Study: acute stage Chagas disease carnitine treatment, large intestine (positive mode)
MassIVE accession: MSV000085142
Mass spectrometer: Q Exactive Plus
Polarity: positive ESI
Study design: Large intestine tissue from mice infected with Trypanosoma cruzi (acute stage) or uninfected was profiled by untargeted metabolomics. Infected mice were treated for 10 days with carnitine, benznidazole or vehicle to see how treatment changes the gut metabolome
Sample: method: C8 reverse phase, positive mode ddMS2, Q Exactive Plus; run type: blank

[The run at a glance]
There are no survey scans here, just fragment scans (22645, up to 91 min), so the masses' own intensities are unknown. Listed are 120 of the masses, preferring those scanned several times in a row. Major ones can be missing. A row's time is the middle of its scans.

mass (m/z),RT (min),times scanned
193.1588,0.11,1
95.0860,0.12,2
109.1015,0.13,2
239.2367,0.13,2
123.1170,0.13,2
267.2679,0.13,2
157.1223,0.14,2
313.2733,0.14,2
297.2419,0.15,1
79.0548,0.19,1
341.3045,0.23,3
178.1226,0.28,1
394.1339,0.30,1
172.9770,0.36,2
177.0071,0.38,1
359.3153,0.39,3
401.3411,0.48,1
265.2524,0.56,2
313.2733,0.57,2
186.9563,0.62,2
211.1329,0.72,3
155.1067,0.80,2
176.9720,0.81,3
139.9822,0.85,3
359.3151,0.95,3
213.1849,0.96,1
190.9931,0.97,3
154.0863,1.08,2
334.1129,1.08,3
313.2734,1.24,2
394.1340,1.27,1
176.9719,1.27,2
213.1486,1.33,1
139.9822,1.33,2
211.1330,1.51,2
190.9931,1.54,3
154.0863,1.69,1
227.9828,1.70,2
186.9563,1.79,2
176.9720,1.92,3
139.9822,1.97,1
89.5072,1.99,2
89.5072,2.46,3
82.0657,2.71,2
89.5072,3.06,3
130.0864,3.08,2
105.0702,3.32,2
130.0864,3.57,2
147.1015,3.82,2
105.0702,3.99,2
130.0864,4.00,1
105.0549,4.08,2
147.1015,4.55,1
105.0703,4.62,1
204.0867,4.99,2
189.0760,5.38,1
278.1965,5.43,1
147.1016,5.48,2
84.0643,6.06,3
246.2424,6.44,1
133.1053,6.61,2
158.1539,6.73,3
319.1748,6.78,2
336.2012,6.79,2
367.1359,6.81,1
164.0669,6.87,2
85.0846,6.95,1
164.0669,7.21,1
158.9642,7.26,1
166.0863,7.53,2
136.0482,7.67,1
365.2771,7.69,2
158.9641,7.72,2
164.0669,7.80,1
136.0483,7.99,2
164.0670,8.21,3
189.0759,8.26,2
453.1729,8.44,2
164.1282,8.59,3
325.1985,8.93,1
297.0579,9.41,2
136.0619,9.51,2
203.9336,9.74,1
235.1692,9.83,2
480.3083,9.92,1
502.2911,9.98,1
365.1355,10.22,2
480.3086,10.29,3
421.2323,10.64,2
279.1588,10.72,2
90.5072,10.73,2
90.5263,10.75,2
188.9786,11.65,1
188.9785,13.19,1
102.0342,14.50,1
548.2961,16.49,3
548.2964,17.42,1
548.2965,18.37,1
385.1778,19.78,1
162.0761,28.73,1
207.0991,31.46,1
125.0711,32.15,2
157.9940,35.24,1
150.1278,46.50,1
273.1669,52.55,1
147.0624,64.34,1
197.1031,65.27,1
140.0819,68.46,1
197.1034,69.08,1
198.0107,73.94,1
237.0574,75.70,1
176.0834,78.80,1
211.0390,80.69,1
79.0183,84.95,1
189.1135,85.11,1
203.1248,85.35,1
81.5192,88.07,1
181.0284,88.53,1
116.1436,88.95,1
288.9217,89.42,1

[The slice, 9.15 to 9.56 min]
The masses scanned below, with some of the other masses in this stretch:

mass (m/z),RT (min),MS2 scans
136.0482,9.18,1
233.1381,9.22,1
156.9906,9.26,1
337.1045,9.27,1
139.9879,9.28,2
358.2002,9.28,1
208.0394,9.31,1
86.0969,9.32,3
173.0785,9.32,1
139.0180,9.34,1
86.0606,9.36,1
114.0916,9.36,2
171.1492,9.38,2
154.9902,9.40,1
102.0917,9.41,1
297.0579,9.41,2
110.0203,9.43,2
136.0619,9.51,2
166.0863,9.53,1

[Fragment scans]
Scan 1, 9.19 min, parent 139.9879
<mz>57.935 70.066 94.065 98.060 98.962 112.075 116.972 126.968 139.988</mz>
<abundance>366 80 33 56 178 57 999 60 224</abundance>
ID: No annotation.

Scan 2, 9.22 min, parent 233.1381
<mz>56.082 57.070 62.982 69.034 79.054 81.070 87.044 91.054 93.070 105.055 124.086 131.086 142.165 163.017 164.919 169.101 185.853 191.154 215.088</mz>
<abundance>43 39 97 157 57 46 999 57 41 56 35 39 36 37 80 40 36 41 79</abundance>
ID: Ion C11H21O5+, likely [M+H]+ of C11H20O5; structure open. Estimated probability 0.80.
Annotated peaks: m/z 105.055 C4H9O3+ (C7H12O2 lost) | m/z 93.070 C7H9+ | m/z 91.054 C7H7+ | m/z 87.044 C4H7O2+ (C7H14O3 lost) | m/z 81.070 C6H9+ (C5H12O5 lost) | m/z 79.054 C6H7+ | m/z 69.034 C4H5O+ (C7H16O4 lost)
Ranked candidates for C11H20O5 [M+H]+: CC(O)CC(=O)OC(C)CC(=O)OC(C)C (in silico) (0.10) | none of these (0.90)

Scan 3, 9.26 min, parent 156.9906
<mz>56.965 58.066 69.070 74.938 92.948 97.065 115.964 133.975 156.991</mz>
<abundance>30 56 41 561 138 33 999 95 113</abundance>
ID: Likely inorganic or metal-containing ion. Estimated probability 0.80.

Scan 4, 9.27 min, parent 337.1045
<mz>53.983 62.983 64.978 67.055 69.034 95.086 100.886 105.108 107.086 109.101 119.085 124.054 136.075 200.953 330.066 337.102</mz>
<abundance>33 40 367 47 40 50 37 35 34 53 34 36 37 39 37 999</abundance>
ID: Small ions: 136.075 C8H10NO+, 119.085 C9H11+, 109.101 C8H13+, 107.086 C8H11+, 95.086 C7H11+.

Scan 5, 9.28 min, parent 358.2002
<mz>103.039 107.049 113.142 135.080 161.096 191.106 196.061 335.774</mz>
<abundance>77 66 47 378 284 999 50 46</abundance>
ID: Likely Bisphenol A diglycidyl ether, CC(C)(c1ccc(OCC2CO2)cc1)c1ccc(OCC2CO2)cc1 (C21H24O4, [M+NH4]+). Estimated probability 0.87. Class: Benzene and substituted derivatives.
Annotated peaks: m/z 196.061 C9H10NO4+ (C12H18 lost) | m/z 191.106 C12H15O2+ (C9H13NO2 lost) | m/z 161.096 C11H13O+ (C10H15NO3 lost) | m/z 135.080 C9H11O+ | m/z 107.049 C7H7O+ | m/z 103.039 C4H7O3+
Ranked candidates for C21H24O4 [M+NH4]+: Bisphenol A diglycidyl ether, CC(C)(c1ccc(OCC2CO2)cc1)c1ccc(OCC2CO2)cc1 (0.87) | none of these (0.13)

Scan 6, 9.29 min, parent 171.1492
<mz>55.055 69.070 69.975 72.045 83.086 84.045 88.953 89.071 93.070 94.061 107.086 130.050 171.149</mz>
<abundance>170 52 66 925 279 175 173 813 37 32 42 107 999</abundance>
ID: [M+H]+ of C9H18N2O; best candidate, uncertain: 3-Cyclohexyl-1,1-dimethylurea, CN(C)C(=O)NC1CCCCC1. Estimated probability 0.55.
Annotated peaks: m/z 171.149 precursor | m/z 107.086 C8H11+ | m/z 93.070 C7H9+ | m/z 89.071 C3H9N2O+ (C6H10 lost) | m/z 84.045 C4H6NO+ (C5H13N lost) | m/z 83.086 C6H11+ (C3H8N2O lost) | m/z 72.045 C3H6NO+ (C6H13N lost) | m/z 69.070 C5H9+ (C4H10N2O lost) | m/z 55.055 C4H7+ (C5H12N2O lost)
Ranked candidates for C9H18N2O [M+H]+: 3-Cyclohexyl-1,1-dimethylurea, CN(C)C(=O)NC1CCCCC1 (0.55) | none of these (0.45)

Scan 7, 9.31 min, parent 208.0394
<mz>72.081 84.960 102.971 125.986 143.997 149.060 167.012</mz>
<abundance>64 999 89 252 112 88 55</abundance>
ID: Likely inorganic or metal-containing ion. Estimated probability 0.80.

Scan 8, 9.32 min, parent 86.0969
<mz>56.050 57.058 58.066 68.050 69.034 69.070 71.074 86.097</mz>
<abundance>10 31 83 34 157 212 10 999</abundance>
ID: Losses from the precursor: NH3 to 69.070, C2H4 to 58.066.

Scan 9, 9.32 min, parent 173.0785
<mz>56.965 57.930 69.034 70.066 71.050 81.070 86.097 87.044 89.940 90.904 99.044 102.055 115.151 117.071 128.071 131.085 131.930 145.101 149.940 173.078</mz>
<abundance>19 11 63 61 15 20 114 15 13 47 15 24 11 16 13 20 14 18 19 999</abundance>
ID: Small ions: 128.071 C6H10NO2+, 102.055 C4H8NO2+, 99.044 C5H7O2+, 70.066 C4H8N+.

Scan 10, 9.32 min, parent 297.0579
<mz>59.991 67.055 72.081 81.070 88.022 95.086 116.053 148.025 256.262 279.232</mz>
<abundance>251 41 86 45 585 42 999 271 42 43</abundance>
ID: Ion formula probably C9H17N2O5S2+. This scan alone may not settle the call. Estimated probability 0.62.
Annotated peaks: m/z 116.053 C5H10NS+ (C4H7NO5S lost) | m/z 95.086 C7H11+ | m/z 88.022 C3H6NS+ | m/z 81.070 C6H9+ | m/z 72.081 C4H10N+ | m/z 67.055 C5H7+ | m/z 59.991 CH2NS+

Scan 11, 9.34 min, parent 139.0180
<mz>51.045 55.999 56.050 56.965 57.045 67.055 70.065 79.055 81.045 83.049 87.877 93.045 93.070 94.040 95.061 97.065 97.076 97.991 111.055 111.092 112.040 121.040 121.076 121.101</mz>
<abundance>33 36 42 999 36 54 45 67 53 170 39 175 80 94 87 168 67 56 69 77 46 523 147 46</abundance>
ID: Unassigned.

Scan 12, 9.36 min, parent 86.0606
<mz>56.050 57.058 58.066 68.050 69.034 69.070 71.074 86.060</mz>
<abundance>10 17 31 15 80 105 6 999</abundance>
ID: Losses from the precursor: NH3 to 69.034, H2O to 68.050, CO to 58.066.

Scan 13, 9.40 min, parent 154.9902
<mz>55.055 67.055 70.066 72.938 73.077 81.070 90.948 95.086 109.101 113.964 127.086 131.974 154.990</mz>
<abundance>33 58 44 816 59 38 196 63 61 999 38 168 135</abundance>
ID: Likely inorganic or metal-containing ion. Estimated probability 0.80.

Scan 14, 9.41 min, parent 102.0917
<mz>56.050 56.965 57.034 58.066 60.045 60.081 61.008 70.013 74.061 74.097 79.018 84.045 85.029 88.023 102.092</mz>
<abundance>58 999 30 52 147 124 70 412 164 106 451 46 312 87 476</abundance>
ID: Ion formula probably C5H12NO+. Much of the strong signal is not assigned to this ion.

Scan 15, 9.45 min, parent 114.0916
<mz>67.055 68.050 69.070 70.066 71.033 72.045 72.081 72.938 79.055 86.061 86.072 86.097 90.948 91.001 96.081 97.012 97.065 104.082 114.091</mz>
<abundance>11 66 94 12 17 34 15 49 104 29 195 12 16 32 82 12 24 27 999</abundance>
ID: [M+H]+ of C6H11NO; best candidate, uncertain: Caprolactam, OC1=NCCCCC1. Estimated probability 0.67.
Annotated peaks: m/z 114.091 precursor | m/z 97.065 C6H9O+ (NH3 lost) | m/z 96.081 C6H10N+ (H2O lost) | m/z 86.097 C5H12N+ (CO lost) | m/z 86.061 C4H8NO+ (C2H4 lost) | m/z 79.055 C6H7+ (H2O + NH3 lost) | m/z 72.081 C4H10N+ (C2H2O lost) | m/z 72.045 C3H6NO+ (C3H6 lost) | m/z 70.066 C4H8N+ (C2H4O lost) | m/z 69.070 C5H9+ (CH3NO lost) | m/z 68.050 C4H6N+ (C2H6O lost) | m/z 67.055 C5H7+ (CH5NO lost)
Ranked candidates: Caprolactam, OC1=NCCCCC1 as [M+H]+ (0.67) | Aminocaproic acid, NCCCCCC(=O)O as [M+H-H2O]+ (0.04) | none of these (0.29)

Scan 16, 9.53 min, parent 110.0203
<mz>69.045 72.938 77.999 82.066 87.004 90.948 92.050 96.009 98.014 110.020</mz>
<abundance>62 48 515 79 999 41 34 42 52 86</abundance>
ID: Unassigned.

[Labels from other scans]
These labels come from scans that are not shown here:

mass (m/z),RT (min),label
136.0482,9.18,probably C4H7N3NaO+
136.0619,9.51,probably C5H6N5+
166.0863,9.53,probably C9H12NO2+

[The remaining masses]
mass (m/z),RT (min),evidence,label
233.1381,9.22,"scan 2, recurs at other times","probably C11H20O5 [M+H]+ (perhaps background, or a peak's tail)"
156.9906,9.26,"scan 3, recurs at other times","probably an inorganic or metal-containing ion (perhaps background, or a peak's tail)"
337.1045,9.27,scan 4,not assigned
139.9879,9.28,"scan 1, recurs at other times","not assigned (perhaps background, or a peak's tail)"
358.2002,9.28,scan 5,"likely Bisphenol A diglycidyl ether, C21H24O4 [M+NH4]+, usually a lab contaminant"
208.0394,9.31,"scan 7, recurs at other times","probably an inorganic or metal-containing ion (perhaps background, or a peak's tail)"
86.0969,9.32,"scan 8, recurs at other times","not assigned (perhaps background, or a peak's tail)"
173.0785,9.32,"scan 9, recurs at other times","not assigned (perhaps background, or a peak's tail)"
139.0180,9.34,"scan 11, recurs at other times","not assigned (perhaps background, or a peak's tail)"
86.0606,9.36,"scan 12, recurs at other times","not assigned (perhaps background, or a peak's tail)"
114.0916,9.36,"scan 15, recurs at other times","tentatively Caprolactam, C6H11NO [M+H]+, usually a lab contaminant (perhaps background, or a peak's tail)"
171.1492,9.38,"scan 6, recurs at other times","tentatively 3-Cyclohexyl-1,1-dimethylurea, C9H18N2O [M+H]+ (perhaps background, or a peak's tail)"
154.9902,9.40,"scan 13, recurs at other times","probably an inorganic or metal-containing ion (perhaps background, or a peak's tail)"
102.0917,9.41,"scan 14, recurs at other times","tentatively C5H12NO+ (the spectrum may be mixed) (perhaps background, or a peak's tail)"
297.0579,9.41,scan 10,tentatively C9H17N2O5S2+
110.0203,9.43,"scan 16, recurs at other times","not assigned (perhaps background, or a peak's tail)"